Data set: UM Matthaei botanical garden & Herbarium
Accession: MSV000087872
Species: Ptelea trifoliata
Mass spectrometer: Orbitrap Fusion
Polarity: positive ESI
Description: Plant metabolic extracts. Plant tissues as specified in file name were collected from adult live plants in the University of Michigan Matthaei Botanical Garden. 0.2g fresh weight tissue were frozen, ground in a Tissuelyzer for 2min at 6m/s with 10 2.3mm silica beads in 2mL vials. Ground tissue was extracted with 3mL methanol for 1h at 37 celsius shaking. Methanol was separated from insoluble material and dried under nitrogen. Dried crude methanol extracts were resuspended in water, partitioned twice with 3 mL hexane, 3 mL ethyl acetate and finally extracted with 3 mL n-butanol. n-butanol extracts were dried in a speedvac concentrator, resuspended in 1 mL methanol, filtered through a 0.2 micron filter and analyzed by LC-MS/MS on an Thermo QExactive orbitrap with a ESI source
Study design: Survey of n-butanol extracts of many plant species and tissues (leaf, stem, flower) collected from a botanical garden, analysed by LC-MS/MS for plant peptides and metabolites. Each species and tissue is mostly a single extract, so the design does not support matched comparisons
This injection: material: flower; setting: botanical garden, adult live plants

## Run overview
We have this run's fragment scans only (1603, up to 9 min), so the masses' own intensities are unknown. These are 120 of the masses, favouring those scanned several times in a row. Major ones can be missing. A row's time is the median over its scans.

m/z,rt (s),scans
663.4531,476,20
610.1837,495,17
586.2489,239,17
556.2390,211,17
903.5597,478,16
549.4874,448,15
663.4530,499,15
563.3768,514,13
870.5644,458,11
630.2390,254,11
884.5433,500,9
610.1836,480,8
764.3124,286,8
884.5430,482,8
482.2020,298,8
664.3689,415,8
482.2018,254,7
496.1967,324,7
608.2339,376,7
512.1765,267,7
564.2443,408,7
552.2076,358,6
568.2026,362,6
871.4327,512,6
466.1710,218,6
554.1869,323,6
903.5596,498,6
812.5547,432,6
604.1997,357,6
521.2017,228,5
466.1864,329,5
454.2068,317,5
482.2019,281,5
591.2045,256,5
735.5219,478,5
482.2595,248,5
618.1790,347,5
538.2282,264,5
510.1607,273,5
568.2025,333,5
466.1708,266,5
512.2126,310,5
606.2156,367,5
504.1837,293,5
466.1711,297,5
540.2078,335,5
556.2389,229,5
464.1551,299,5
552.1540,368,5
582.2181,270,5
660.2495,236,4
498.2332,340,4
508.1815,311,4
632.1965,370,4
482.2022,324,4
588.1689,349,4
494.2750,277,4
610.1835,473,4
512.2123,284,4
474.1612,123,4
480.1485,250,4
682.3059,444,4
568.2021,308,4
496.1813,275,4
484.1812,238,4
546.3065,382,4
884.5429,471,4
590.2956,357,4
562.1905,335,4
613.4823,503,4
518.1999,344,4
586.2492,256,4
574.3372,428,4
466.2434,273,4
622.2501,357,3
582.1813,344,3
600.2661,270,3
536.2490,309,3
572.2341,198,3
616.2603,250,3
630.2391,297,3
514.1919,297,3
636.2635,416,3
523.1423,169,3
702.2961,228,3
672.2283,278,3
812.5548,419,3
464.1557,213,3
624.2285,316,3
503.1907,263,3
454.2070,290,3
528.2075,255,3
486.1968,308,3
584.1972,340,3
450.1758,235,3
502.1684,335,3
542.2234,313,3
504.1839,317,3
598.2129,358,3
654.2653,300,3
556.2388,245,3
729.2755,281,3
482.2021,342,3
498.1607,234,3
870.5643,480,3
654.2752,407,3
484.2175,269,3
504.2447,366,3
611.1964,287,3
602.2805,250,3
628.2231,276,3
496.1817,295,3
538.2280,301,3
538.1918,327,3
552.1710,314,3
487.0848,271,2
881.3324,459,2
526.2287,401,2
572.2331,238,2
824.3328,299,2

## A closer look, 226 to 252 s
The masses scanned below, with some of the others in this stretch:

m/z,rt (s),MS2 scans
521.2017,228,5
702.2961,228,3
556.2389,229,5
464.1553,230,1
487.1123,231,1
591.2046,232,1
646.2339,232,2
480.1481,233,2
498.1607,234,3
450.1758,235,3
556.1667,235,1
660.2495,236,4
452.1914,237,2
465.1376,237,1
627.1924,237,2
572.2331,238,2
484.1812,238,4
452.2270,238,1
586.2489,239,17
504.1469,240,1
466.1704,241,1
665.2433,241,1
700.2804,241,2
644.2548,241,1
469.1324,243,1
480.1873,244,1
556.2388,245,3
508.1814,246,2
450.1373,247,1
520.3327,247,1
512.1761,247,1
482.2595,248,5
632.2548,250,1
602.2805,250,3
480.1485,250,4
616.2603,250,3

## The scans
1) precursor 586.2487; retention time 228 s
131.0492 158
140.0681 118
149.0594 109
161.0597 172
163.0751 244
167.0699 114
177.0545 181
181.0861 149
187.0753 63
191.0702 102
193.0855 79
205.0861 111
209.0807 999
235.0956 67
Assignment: Tentatively COc1cc(C=CCO)ccc1OC(CO)C(OC1OC(CO)C(O)C(O)C1O)c1cc(OC)c(O)c(OC)c1 or a related isomer (C27H36O13, [M+NH4]+).
Assigned peaks:
- 131.0492 C9H7O+
- 149.0594 C9H9O2+
- 161.0597 C10H9O2+
- 163.0751 C10H11O2+
- 167.0699 C9H11O3+
- 177.0545 C10H9O3+
- 181.0861 C10H13O3+
- 187.0753 C12H11O2+
- 191.0702 C11H11O3+
- 193.0855 C11H13O3+
- 205.0861 C12H13O3+
- 209.0807 C11H13O4+
- 235.0956 C13H15O4+
Possible structures for C27H36O13 [M+NH4]+ (probability):
- COc1cc(C=CCO)ccc1OC(CO)C(OC1OC(CO)C(O)C(O)C1O)c1cc(OC)c(O)c(OC)c1 0.15
- COc1cc(C=CCO)ccc1OC(CO)C(O)c1cc(OC)c(OC2OC(CO)C(O)C(O)C2O)c(OC)c1 0.07
- Guaiacylglycerol beta-sinapyl ether 7-O-glucoside, COc1cc(C(OC2OC(CO)C(O)C(O)C2O)C(CO)Oc2c(OC)cc(C=CCO)cc2OC)ccc1O 0.04
- Citrusin B, COc1cc(C(O)C(CO)Oc2c(OC)cc(C=CCO)cc2OC)ccc1OC1OC(CO)C(O)C(O)C1O 0.03
- other 0.71

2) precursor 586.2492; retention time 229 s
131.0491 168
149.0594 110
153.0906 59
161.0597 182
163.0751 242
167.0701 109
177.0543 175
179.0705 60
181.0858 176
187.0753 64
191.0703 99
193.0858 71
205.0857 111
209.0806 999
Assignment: Tentatively COc1cc(C=CCO)ccc1OC(CO)C(OC1OC(CO)C(O)C(O)C1O)c1cc(OC)c(O)c(OC)c1 or a related isomer (C27H36O13, [M+NH4]+).
Assigned peaks:
- 131.0491 C9H7O+
- 149.0594 C9H9O2+
- 153.0906 C9H13O2+
- 161.0597 C10H9O2+
- 163.0751 C10H11O2+
- 167.0701 C9H11O3+
- 177.0543 C10H9O3+
- 179.0705 C10H11O3+
- 181.0858 C10H13O3+
- 187.0753 C12H11O2+
- 191.0703 C11H11O3+
- 193.0858 C11H13O3+
- 205.0857 C12H13O3+
- 209.0806 C11H13O4+
Possible structures for C27H36O13 [M+NH4]+ (probability):
- COc1cc(C=CCO)ccc1OC(CO)C(OC1OC(CO)C(O)C(O)C1O)c1cc(OC)c(O)c(OC)c1 0.15
- COc1cc(C=CCO)ccc1OC(CO)C(O)c1cc(OC)c(OC2OC(CO)C(O)C(O)C2O)c(OC)c1 0.07
- Guaiacylglycerol beta-sinapyl ether 7-O-glucoside, COc1cc(C(OC2OC(CO)C(O)C(O)C2O)C(CO)Oc2c(OC)cc(C=CCO)cc2OC)ccc1O 0.04
- Citrusin B, COc1cc(C(O)C(CO)Oc2c(OC)cc(C=CCO)cc2OC)ccc1OC1OC(CO)C(O)C(O)C1O 0.03
- other 0.71

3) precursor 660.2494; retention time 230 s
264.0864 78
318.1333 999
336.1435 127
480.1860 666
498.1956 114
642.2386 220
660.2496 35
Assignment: Tentative composition C29H42NO16+.
Assigned peaks:
- 264.0864 C13H14NO5+
- 318.1333 C17H20NO5+
- 336.1435 C17H22NO6+
- 480.1860 C23H30NO10+
- 498.1956 C23H32NO11+
- 642.2386 C29H40NO15+ loss of H2O
- 660.2496 C29H42NO16+ precursor

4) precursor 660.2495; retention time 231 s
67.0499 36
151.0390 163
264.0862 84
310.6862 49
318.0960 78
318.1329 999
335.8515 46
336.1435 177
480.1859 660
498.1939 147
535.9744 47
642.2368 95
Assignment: Likely formula C29H41NO16 ([M+H]+, ion C29H42NO16+).
Assigned peaks:
- 151.0390 C8H7O3+
- 264.0862 C13H14NO5+
- 318.0960 C16H16NO6+
- 318.1329 C17H20NO5+
- 336.1435 C17H22NO6+
- 480.1859 C23H30NO10+
- 498.1939 C20H34O14+•
- 642.2368 C29H40NO15+ loss of H2O

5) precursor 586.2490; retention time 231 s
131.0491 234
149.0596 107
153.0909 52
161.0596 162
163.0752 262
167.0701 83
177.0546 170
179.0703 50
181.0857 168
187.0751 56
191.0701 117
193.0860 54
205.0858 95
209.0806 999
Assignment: Tentatively COc1cc(C=CCO)ccc1OC(CO)C(OC1OC(CO)C(O)C(O)C1O)c1cc(OC)c(O)c(OC)c1 or a related isomer (C27H36O13, [M+NH4]+).
Assigned peaks:
- 131.0491 C9H7O+
- 149.0596 C9H9O2+
- 153.0909 C9H13O2+
- 161.0596 C10H9O2+
- 163.0752 C10H11O2+
- 167.0701 C9H11O3+
- 177.0546 C10H9O3+
- 179.0703 C10H11O3+
- 181.0857 C10H13O3+
- 187.0751 C12H11O2+
- 191.0701 C11H11O3+
- 193.0860 C11H13O3+
- 205.0858 C12H13O3+
- 209.0806 C11H13O4+
Possible structures for C27H36O13 [M+NH4]+ (probability):
- COc1cc(C=CCO)ccc1OC(CO)C(OC1OC(CO)C(O)C(O)C1O)c1cc(OC)c(O)c(OC)c1 0.15
- COc1cc(C=CCO)ccc1OC(CO)C(O)c1cc(OC)c(OC2OC(CO)C(O)C(O)C2O)c(OC)c1 0.07
- Guaiacylglycerol beta-sinapyl ether 7-O-glucoside, COc1cc(C(OC2OC(CO)C(O)C(O)C2O)C(CO)Oc2c(OC)cc(C=CCO)cc2OC)ccc1O 0.04
- Citrusin B, COc1cc(C(O)C(CO)Oc2c(OC)cc(C=CCO)cc2OC)ccc1OC1OC(CO)C(O)C(O)C1O 0.03
- other 0.71

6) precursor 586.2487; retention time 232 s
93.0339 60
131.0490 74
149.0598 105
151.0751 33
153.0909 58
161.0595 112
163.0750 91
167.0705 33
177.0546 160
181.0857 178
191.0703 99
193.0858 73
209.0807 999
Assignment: Tentatively Citrusin B, COc1cc(C(O)C(CO)Oc2c(OC)cc(C=CCO)cc2OC)ccc1OC1OC(CO)C(O)C(O)C1O or a related isomer (C27H36O13, [M+NH4]+).
Assigned peaks:
- 93.0339 C6H5O+
- 131.0490 C9H7O+
- 149.0598 C9H9O2+
- 153.0909 C9H13O2+
- 161.0595 C10H9O2+
- 163.0750 C10H11O2+
- 177.0546 C10H9O3+
- 181.0857 C10H13O3+
- 191.0703 C11H11O3+
- 193.0858 C11H13O3+
- 209.0807 C11H13O4+
Possible structures for C27H36O13 [M+NH4]+ (probability):
- Citrusin B, COc1cc(C(O)C(CO)Oc2c(OC)cc(C=CCO)cc2OC)ccc1OC1OC(CO)C(O)C(O)C1O 0.24
- COc1cc(C=CCO)ccc1OC(CO)C(OC1OC(CO)C(O)C(O)C1O)c1cc(OC)c(O)c(OC)c1 0.16
- Guaiacylglycerol beta-sinapyl ether 7-O-glucoside, COc1cc(C(OC2OC(CO)C(O)C(O)C2O)C(CO)Oc2c(OC)cc(C=CCO)cc2OC)ccc1O 0.11
- COc1cc(C(O)C(COC2OC(CO)C(O)C(O)C2O)Oc2c(OC)cc(C=CCO)cc2OC)ccc1O 0.04
- other 0.45

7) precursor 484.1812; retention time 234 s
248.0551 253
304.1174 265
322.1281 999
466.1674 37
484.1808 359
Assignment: Likely formula C22H29NO11 ([M+H]+, ion C22H30NO11+).
Assigned peaks:
- 248.0551 C12H10NO5+
- 304.1174 C16H18NO5+
- 322.1281 C16H20NO6+
- 484.1808 C22H30NO11+ precursor

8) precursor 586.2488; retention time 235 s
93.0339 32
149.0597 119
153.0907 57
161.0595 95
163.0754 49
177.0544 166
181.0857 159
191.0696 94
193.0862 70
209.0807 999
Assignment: Tentatively Citrusin B, COc1cc(C(O)C(CO)Oc2c(OC)cc(C=CCO)cc2OC)ccc1OC1OC(CO)C(O)C(O)C1O or a related isomer (C27H36O13, [M+NH4]+).
Assigned peaks:
- 149.0597 C9H9O2+
- 153.0907 C9H13O2+
- 161.0595 C10H9O2+
- 163.0754 C10H11O2+
- 177.0544 C10H9O3+
- 181.0857 C10H13O3+
- 191.0696 C11H11O3+
- 193.0862 C11H13O3+
- 209.0807 C11H13O4+
Possible structures for C27H36O13 [M+NH4]+ (probability):
- Citrusin B, COc1cc(C(O)C(CO)Oc2c(OC)cc(C=CCO)cc2OC)ccc1OC1OC(CO)C(O)C(O)C1O 0.30
- Guaiacylglycerol beta-sinapyl ether 7-O-glucoside, COc1cc(C(OC2OC(CO)C(O)C(O)C2O)C(CO)Oc2c(OC)cc(C=CCO)cc2OC)ccc1O 0.11
- COc1cc(C(O)C(CO)Oc2c(OC)cc(C=CCOC3OC(CO)C(O)C(O)C3O)cc2OC)ccc1O 0.03
- other 0.56

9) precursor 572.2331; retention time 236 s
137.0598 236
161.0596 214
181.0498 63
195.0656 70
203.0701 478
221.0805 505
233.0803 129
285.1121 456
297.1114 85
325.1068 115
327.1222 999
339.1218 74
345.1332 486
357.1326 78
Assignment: Likely formula C26H34O13 ([M+NH4]+, ion C26H38NO13+).
Assigned peaks:
- 137.0598 C8H9O2+
- 161.0596 C10H9O2+
- 181.0498 C9H9O4+
- 195.0656 C10H11O4+
- 203.0701 C12H11O3+
- 221.0805 C12H13O4+
- 233.0803 C13H13O4+
- 285.1121 C17H17O4+
- 297.1114 C18H17O4+
- 345.1332 C19H21O6+

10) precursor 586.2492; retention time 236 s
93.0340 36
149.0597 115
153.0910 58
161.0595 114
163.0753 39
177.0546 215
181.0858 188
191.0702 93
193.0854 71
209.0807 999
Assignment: Tentatively Citrusin B, COc1cc(C(O)C(CO)Oc2c(OC)cc(C=CCO)cc2OC)ccc1OC1OC(CO)C(O)C(O)C1O or a related isomer (C27H36O13, [M+NH4]+).
Assigned peaks:
- 149.0597 C9H9O2+
- 153.0910 C9H13O2+
- 161.0595 C10H9O2+
- 177.0546 C10H9O3+
- 181.0858 C10H13O3+
- 191.0702 C11H11O3+
- 193.0854 C11H13O3+
- 209.0807 C11H13O4+
Possible structures for C27H36O13 [M+NH4]+ (probability):
- Citrusin B, COc1cc(C(O)C(CO)Oc2c(OC)cc(C=CCO)cc2OC)ccc1OC1OC(CO)C(O)C(O)C1O 0.30
- Guaiacylglycerol beta-sinapyl ether 7-O-glucoside, COc1cc(C(OC2OC(CO)C(O)C(O)C2O)C(CO)Oc2c(OC)cc(C=CCO)cc2OC)ccc1O 0.11
- COc1cc(C(O)C(CO)Oc2c(OC)cc(C=CCOC3OC(CO)C(O)C(O)C3O)cc2OC)ccc1O 0.03
- other 0.56

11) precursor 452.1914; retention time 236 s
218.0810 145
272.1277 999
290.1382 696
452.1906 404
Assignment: Likely formula C22H29NO9 ([M+H]+, ion C22H30NO9+).
Assigned peaks:
- 218.0810 C12H12NO3+
- 272.1277 C16H18NO3+
- 290.1382 C16H20NO4+
- 452.1906 C22H30NO9+ precursor

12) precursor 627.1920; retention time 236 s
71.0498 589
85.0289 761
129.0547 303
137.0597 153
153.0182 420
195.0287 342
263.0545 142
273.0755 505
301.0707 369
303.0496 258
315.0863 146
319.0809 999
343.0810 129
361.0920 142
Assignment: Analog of Naringenin-7-O-rutinoside (CC1OC(OCC2OC(Oc3cc(O)c4c(c3)OC(c3ccc(O)cc3)CC4=O)C(O)C(O)C2O)C(O)C(O)C1O); mass difference +46.0055, +CH2O2. Ion C28H35O16+, neutral C28H34O16. Treat the relationship as a lead only.
Assigned peaks:
- 71.0498 C4H7O+
- 85.0289 C4H5O2+
- 129.0547 C6H9O3+
- 137.0597 C8H9O2+
- 153.0182 C7H5O4+
- 195.0287 C9H7O5+
- 263.0545 C13H11O6+
- 273.0755 C15H13O5+
- 315.0863 C17H15O6+
- 319.0809 C16H15O7+
- 343.0810 C18H15O7+
- 361.0920 C18H17O8+

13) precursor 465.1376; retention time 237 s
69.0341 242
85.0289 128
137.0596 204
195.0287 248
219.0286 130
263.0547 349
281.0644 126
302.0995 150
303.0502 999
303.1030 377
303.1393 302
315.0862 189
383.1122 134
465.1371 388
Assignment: Likely formula C22H24O11 ([M+H]+, ion C22H25O11+). This scan alone may not settle the call.
Assigned peaks:
- 69.0341 C4H5O+
- 85.0289 C4H5O2+
- 137.0596 C8H9O2+
- 195.0287 C9H7O5+
- 219.0286 C11H7O5+
- 263.0547 C13H11O6+
- 281.0644 C13H13O7+
- 302.0995 C13H18O8+•
- 303.0502 C15H11O7+
- 303.1030 C20H15O3+
- 315.0862 C17H15O6+
- 383.1122 C21H19O7+
- 465.1371 C22H25O11+ precursor

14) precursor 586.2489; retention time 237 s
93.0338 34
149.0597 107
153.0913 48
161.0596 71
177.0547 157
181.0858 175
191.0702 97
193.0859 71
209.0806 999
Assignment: Tentatively Citrusin B, COc1cc(C(O)C(CO)Oc2c(OC)cc(C=CCO)cc2OC)ccc1OC1OC(CO)C(O)C(O)C1O or a related isomer (C27H36O13, [M+NH4]+).
Assigned peaks:
- 149.0597 C9H9O2+
- 153.0913 C9H13O2+
- 161.0596 C10H9O2+
- 177.0547 C10H9O3+
- 181.0858 C10H13O3+
- 191.0702 C11H11O3+
- 193.0859 C11H13O3+
- 209.0806 C11H13O4+
Possible structures for C27H36O13 [M+NH4]+ (probability):
- Citrusin B, COc1cc(C(O)C(CO)Oc2c(OC)cc(C=CCO)cc2OC)ccc1OC1OC(CO)C(O)C(O)C1O 0.30
- Guaiacylglycerol beta-sinapyl ether 7-O-glucoside, COc1cc(C(OC2OC(CO)C(O)C(O)C2O)C(CO)Oc2c(OC)cc(C=CCO)cc2OC)ccc1O 0.11
- COc1cc(C(O)C(CO)Oc2c(OC)cc(C=CCOC3OC(CO)C(O)C(O)C3O)cc2OC)ccc1O 0.03
- other 0.56

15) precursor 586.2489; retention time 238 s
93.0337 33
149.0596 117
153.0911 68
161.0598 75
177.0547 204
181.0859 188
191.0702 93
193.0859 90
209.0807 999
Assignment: Tentatively Citrusin B, COc1cc(C(O)C(CO)Oc2c(OC)cc(C=CCO)cc2OC)ccc1OC1OC(CO)C(O)C(O)C1O or a related isomer (C27H36O13, [M+NH4]+).
Assigned peaks:
- 149.0596 C9H9O2+
- 153.0911 C9H13O2+
- 161.0598 C10H9O2+
- 177.0547 C10H9O3+
- 181.0859 C10H13O3+
- 191.0702 C11H11O3+
- 193.0859 C11H13O3+
- 209.0807 C11H13O4+
Possible structures for C27H36O13 [M+NH4]+ (probability):
- Citrusin B, COc1cc(C(O)C(CO)Oc2c(OC)cc(C=CCO)cc2OC)ccc1OC1OC(CO)C(O)C(O)C1O 0.30
- Guaiacylglycerol beta-sinapyl ether 7-O-glucoside, COc1cc(C(OC2OC(CO)C(O)C(O)C2O)C(CO)Oc2c(OC)cc(C=CCO)cc2OC)ccc1O 0.11
- COc1cc(C(O)C(CO)Oc2c(OC)cc(C=CCOC3OC(CO)C(O)C(O)C3O)cc2OC)ccc1O 0.03
- other 0.56

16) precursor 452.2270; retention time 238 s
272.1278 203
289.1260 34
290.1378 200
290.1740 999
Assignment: Tentative composition C23H34NO8+. This scan alone may not settle the call.
Assigned peaks:
- 272.1278 C16H18NO3+
- 290.1378 C16H20NO4+
- 290.1740 C17H24NO3+

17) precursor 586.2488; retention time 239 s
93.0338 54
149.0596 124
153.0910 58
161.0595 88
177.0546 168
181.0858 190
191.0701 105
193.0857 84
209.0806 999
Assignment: Tentatively Citrusin B, COc1cc(C(O)C(CO)Oc2c(OC)cc(C=CCO)cc2OC)ccc1OC1OC(CO)C(O)C(O)C1O or a related isomer (C27H36O13, [M+NH4]+).
Assigned peaks:
- 93.0338 C6H5O+
- 149.0596 C9H9O2+
- 153.0910 C9H13O2+
- 161.0595 C10H9O2+
- 177.0546 C10H9O3+
- 181.0858 C10H13O3+
- 191.0701 C11H11O3+
- 193.0857 C11H13O3+
- 209.0806 C11H13O4+
Possible structures for C27H36O13 [M+NH4]+ (probability):
- Citrusin B, COc1cc(C(O)C(CO)Oc2c(OC)cc(C=CCO)cc2OC)ccc1OC1OC(CO)C(O)C(O)C1O 0.30
- Guaiacylglycerol beta-sinapyl ether 7-O-glucoside, COc1cc(C(OC2OC(CO)C(O)C(O)C2O)C(CO)Oc2c(OC)cc(C=CCO)cc2OC)ccc1O 0.11
- COc1cc(C(O)C(CO)Oc2c(OC)cc(C=CCOC3OC(CO)C(O)C(O)C3O)cc2OC)ccc1O 0.03
- other 0.56

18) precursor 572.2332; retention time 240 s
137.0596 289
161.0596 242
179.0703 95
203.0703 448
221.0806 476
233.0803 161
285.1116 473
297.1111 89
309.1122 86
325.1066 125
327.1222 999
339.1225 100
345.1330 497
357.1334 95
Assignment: Likely formula C26H34O13 ([M+NH4]+, ion C26H38NO13+).
Assigned peaks:
- 137.0596 C8H9O2+
- 161.0596 C10H9O2+
- 179.0703 C10H11O3+
- 203.0703 C12H11O3+
- 221.0806 C12H13O4+
- 233.0803 C13H13O4+
- 285.1116 C17H17O4+
- 297.1111 C18H17O4+
- 309.1122 C19H17O4+
- 345.1330 C19H21O6+

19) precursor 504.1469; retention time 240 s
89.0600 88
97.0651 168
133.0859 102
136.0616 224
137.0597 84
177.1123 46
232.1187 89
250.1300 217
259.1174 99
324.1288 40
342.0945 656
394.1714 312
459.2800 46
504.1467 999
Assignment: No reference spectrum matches. No formula scored well. Mass differences fit C6H10O5 to 342.0945. Small ions: 133.0859 C6H13O3+, 97.0651 C6H9O+, 89.0600 C4H9O2+.

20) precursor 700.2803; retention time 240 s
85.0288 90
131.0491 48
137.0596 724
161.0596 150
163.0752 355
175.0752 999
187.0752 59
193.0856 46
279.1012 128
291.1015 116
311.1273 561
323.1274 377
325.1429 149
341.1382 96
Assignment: Tentatively COc1cc(C2Oc3c(OC)cc(C=CCOC4OC(CO)C(O)C(O)C4O)cc3C2CO)ccc1OC1OC(CO)C(O)C(O)C1O or a related isomer (C32H42O16, [M+NH4]+). Class: 2-arylbenzofuran flavonoids.
Assigned peaks:
- 85.0288 C4H5O2+
- 131.0491 C9H7O+
- 137.0596 C8H9O2+
- 161.0596 C10H9O2+
- 163.0752 C10H11O2+
- 175.0752 C11H11O2+
- 187.0752 C12H11O2+
- 193.0856 C11H13O3+
- 279.1012 C18H15O3+
- 291.1015 C19H15O3+
- 311.1273 C19H19O4+
- 323.1274 C20H19O4+
- 325.1429 C20H21O4+
- 341.1382 C20H21O5+

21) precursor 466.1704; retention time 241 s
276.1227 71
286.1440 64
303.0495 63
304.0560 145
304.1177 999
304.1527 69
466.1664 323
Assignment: Appears at about the same time as scan 7, and together they fit one molecule, C22H29NO11, as [M+H]+ there and [M+H-H2O]+ here. So this ion is probably C22H28NO10+.
Assigned peaks:
- 276.1227 C15H18NO4+
- 286.1440 C17H20NO3+
- 303.0495 C15H11O7+
- 304.1177 C16H18NO5+
- 466.1664 C22H28NO10+ precursor

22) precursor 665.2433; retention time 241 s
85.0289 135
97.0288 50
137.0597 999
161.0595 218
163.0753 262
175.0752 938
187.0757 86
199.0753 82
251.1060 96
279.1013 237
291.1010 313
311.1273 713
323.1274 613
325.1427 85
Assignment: Appears at about the same time as scan 20, and the two masses fit one molecule, C32H42O16, as [M+NH4]+ there and [M+H-H2O]+ here. That would make the ion C32H41O15+.
Assigned peaks:
- 85.0289 C4H5O2+
- 97.0288 C5H5O2+
- 137.0597 C8H9O2+
- 161.0595 C10H9O2+
- 163.0753 C10H11O2+
- 175.0752 C11H11O2+
- 187.0757 C12H11O2+
- 199.0753 C13H11O2+
- 251.1060 C17H15O2+
- 279.1013 C18H15O3+
- 291.1010 C19H15O3+
- 311.1273 C19H19O4+
- 323.1274 C20H19O4+
- 325.1427 C20H21O4+

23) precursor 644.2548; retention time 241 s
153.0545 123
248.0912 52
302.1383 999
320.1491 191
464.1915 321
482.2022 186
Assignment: Likely formula C29H41NO15 ([M+H]+, ion C29H42NO15+).
Assigned peaks:
- 153.0545 C8H9O3+
- 248.0912 C13H14NO4+
- 302.1383 C17H20NO4+
- 320.1491 C17H22NO5+
- 464.1915 C23H30NO9+
- 482.2022 C23H32NO10+

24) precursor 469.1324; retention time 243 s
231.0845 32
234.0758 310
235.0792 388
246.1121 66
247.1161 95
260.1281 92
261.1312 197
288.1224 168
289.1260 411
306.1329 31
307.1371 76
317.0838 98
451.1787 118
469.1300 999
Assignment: Composition C19H26NaO12+; not identified further. This scan alone may not settle the call.

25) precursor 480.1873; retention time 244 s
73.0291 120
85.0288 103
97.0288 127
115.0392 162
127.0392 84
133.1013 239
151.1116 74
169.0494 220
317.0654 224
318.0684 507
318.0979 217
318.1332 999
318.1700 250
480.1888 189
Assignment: Composition C23H30NO10+; not identified further. This ion alone may not settle the call.
Assigned peaks:
- 73.0291 C3H5O2+
- 85.0288 C4H5O2+
- 97.0288 C5H5O2+
- 115.0392 C5H7O3+
- 127.0392 C6H7O3+
- 133.1013 C10H13+
- 151.1116 C10H15O+
- 169.0494 C8H9O4+
- 317.0654 C16H13O7+
- 318.0979 C16H16NO6+
- 318.1332 C17H20NO5+
- 318.1700 C18H24NO4+
- 480.1888 C23H30NO10+ precursor

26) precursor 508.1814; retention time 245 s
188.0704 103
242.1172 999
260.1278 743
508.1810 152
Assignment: Composition C24H30NO11+; not identified further. Class: Quinolines and derivatives.
Assigned peaks:
- 188.0704 C11H10NO2+
- 242.1172 C15H16NO2+
- 260.1278 C15H18NO3+
- 508.1810 C24H30NO11+ precursor

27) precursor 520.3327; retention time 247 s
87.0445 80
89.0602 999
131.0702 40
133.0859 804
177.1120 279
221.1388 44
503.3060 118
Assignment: Putatively undecaethylene glycol (C22H46O12, [M+NH4]+): OCCOCCOCCOCCOCCOCCOCCOCCOCCOCCOCCO. Class: Organic oxygen compounds > Organooxygen compounds.
Assigned peaks:
- 87.0445 C4H7O2+
- 89.0602 C4H9O2+ from *CCOCCO
- 131.0702 C6H11O3+
- 133.0859 C6H13O3+ from *CCOCCOCCO
- 177.1120 C8H17O4+ from *CCOCCOCCOCCO
- 221.1388 C10H21O5+ from *CCOCCOCCOCCOCCO
- 503.3060 C22H47O12+ loss of NH3

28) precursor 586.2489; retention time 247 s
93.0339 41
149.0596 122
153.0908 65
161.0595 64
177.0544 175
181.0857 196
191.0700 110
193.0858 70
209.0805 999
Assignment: Tentatively Citrusin B, COc1cc(C(O)C(CO)Oc2c(OC)cc(C=CCO)cc2OC)ccc1OC1OC(CO)C(O)C(O)C1O or a related isomer (C27H36O13, [M+NH4]+).
Assigned peaks:
- 93.0339 C6H5O+
- 149.0596 C9H9O2+
- 153.0908 C9H13O2+
- 161.0595 C10H9O2+
- 177.0544 C10H9O3+
- 181.0857 C10H13O3+
- 191.0700 C11H11O3+
- 193.0858 C11H13O3+
- 209.0805 C11H13O4+
Possible structures for C27H36O13 [M+NH4]+ (probability):
- Citrusin B, COc1cc(C(O)C(CO)Oc2c(OC)cc(C=CCO)cc2OC)ccc1OC1OC(CO)C(O)C(O)C1O 0.30
- Guaiacylglycerol beta-sinapyl ether 7-O-glucoside, COc1cc(C(OC2OC(CO)C(O)C(O)C2O)C(CO)Oc2c(OC)cc(C=CCO)cc2OC)ccc1O 0.11
- COc1cc(C(O)C(CO)Oc2c(OC)cc(C=CCOC3OC(CO)C(O)C(O)C3O)cc2OC)ccc1O 0.03
- other 0.56

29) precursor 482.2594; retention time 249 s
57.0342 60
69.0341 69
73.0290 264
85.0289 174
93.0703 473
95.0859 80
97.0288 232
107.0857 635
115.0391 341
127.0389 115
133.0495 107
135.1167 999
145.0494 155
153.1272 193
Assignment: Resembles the [M+NH4]+ spectrum of [(1S,5R)-6,6-Dimethylbicyclo[3.1.1]hept-2-en-2-yl]methyl 6-O-alpha-L-arabinopyranosyl-beta-D-glucopyranoside (CC1(C)C2CC=C(COC3OC(COC4OCC(O)C(O)C4O)C(O)C(O)C3O)C1C2, m/z 464.2490); the precursor differs by +H2O. Ion formula C21H40NO11+. Treat the relationship as a lead only.
Assigned peaks:
- 57.0342 C3H5O+
- 69.0341 C4H5O+
- 73.0290 C3H5O2+
- 85.0289 C4H5O2+
- 93.0703 C7H9+
- 97.0288 C5H5O2+
- 107.0857 C8H11+
- 115.0391 C5H7O3+
- 127.0389 C6H7O3+
- 133.0495 C5H9O4+
- 135.1167 C10H15+
- 145.0494 C6H9O4+
- 153.1272 C10H17O+

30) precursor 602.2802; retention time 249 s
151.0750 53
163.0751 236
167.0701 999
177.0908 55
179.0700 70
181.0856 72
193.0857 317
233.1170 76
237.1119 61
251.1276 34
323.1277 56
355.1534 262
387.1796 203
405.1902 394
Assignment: Tentatively COc1cc(CC(CO)C(COC2OC(CO)C(O)C(O)C2O)Cc2cc(OC)c(O)c(OC)c2)cc(OC)c1O or a related isomer (C28H40O13, [M+NH4]+). Class: Lignan glycosides.
Assigned peaks:
- 151.0750 C9H11O2+
- 163.0751 C10H11O2+
- 167.0701 C9H11O3+
- 177.0908 C11H13O2+
- 179.0700 C10H11O3+
- 181.0856 C10H13O3+
- 193.0857 C11H13O3+
- 233.1170 C14H17O3+
- 237.1119 C13H17O4+
- 323.1277 C20H19O4+
- 405.1902 C22H29O7+
Possible structures for C28H40O13 [M+NH4]+ (probability):
- COc1cc(CC(CO)C(COC2OC(CO)C(O)C(O)C2O)Cc2cc(OC)c(O)c(OC)c2)cc(OC)c1O 0.23
- COCC(Cc1cc(OC)c(O)c(OC)c1)C(COC1OC(CO)C(O)C(O)C1O)Cc1cc(O)c(O)c(OC)c1 0.04
- COc1cc(CC(CO)C(CO)Cc2cc(OC)c(OC3OC(CO)C(O)C(O)C3O)c(OC)c2)cc(OC)c1O 0.03
- other 0.70

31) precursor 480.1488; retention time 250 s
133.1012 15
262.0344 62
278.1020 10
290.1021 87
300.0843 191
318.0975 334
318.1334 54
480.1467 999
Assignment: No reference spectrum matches. Candidate ion formulas, none certain: C22H26NO11+ 0.61. Under C22H26NO11+: peaks explained: 318.1334 C17H20NO5+, 318.0975 C16H16NO6+, 290.1021 C15H16NO5+, 262.0344 C12H8NO6+, 133.1012 C10H13+. Mass differences fit C6H10O5 to 318.0975, C6H12O6 to 300.0843.

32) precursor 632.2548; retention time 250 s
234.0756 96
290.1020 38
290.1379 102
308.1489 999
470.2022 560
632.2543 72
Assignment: Tentative composition C28H42NO15+.
Assigned peaks:
- 234.0756 C12H12NO4+
- 290.1379 C16H20NO4+
- 308.1489 C16H22NO5+
- 470.2022 C22H32NO10+
- 632.2543 C28H42NO15+ precursor

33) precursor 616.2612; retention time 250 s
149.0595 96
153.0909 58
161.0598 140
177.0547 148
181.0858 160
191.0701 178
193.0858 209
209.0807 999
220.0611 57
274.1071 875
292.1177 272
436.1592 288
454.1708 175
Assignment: Composition C28H42NO14+; not identified further.
Assigned peaks:
- 149.0595 C9H9O2+
- 153.0909 C9H13O2+
- 161.0598 C10H9O2+
- 177.0547 C10H9O3+
- 181.0858 C10H13O3+
- 191.0701 C11H11O3+
- 193.0858 C11H13O3+
- 209.0807 C11H13O4+
- 220.0611 C11H10NO4+
- 274.1071 C15H16NO4+
- 292.1177 C15H18NO5+
- 436.1592 C21H26NO9+
- 454.1708 C21H28NO10+

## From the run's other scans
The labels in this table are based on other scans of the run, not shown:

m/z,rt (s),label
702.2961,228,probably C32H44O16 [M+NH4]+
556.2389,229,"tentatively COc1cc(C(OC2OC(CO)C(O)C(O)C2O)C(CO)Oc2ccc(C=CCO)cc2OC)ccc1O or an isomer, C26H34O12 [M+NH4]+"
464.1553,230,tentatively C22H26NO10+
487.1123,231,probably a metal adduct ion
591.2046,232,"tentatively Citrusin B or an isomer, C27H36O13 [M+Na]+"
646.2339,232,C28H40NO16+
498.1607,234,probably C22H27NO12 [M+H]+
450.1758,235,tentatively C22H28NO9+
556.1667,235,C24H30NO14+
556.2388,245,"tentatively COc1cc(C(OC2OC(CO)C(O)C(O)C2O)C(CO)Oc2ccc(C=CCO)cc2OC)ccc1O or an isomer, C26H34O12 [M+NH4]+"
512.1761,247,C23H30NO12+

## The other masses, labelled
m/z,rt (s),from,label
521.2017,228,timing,probably [M+H-H2O]+ of the molecule that gives 556.2389 (C26H34O12)
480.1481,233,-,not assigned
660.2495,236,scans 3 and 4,probably C29H41NO16 [M+H]+
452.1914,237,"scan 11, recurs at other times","probably C22H29NO9 [M+H]+ (perhaps background, or a peak's tail)"
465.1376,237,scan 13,probably C22H24O11 [M+H]+
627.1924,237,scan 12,C28H35O16+
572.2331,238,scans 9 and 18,probably C26H34O13 [M+NH4]+
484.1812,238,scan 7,probably C22H29NO11 [M+H]+
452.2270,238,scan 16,tentatively C23H34NO8+
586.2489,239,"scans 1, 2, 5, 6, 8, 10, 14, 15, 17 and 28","tentatively COc1cc(C=CCO)ccc1OC(CO)C(OC1OC(CO)C(O)C(O)C1O)c1cc(OC)c(O)c(OC)c1 or an isomer, C27H36O13 [M+NH4]+"
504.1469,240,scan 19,not assigned
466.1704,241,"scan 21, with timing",probably [M+H-H2O]+ of the molecule that gives 484.1812 (C22H29NO11)
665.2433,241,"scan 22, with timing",probably [M+H-H2O]+ of the molecule that gives 700.2804 (C32H42O16)
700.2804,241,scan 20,"tentatively COc1cc(C2Oc3c(OC)cc(C=CCOC4OC(CO)C(O)C(O)C4O)cc3C2CO)ccc1OC1OC(CO)C(O)C(O)C1O or an isomer, C32H42O16 [M+NH4]+"
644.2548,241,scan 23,probably C29H41NO15 [M+H]+
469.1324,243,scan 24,probably C19H26NaO12+
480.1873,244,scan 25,probably C23H30NO10+
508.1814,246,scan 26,C24H30NO11+
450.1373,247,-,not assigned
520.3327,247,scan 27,"putatively undecaethylene glycol, C22H46O12 [M+NH4]+, usually a lab contaminant"
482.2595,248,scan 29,C21H40NO11+
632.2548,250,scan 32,tentatively C28H42NO15+
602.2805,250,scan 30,"tentatively COc1cc(CC(CO)C(COC2OC(CO)C(O)C(O)C2O)Cc2cc(OC)c(O)c(OC)c2)cc(OC)c1O or an isomer, C28H40O13 [M+NH4]+"
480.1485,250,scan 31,not assigned
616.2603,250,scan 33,C28H42NO14+

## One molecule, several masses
- At 229 s, 2 masses probably come from one molecule, tentatively COc1cc(C(OC2OC(CO)C(O)C(O)C2O)C(CO)Oc2ccc(C=CCO)cc2OC)ccc1O or an isomer (C26H34O12): 556.2389 [M+NH4]+ and 521.2017 [M+H-H2O]+.
- At 238 s, 2 masses probably come from one molecule, C22H29NO11: 484.1812 [M+H]+ and 466.1704 [M+H-H2O]+.
- At 241 s, 2 masses probably come from one molecule, tentatively COc1cc(C2Oc3c(OC)cc(C=CCOC4OC(CO)C(O)C(O)C4O)cc3C2CO)ccc1OC1OC(CO)C(O)C(O)C1O or an isomer (C32H42O16): 700.2804 [M+NH4]+ and 665.2433 [M+H-H2O]+.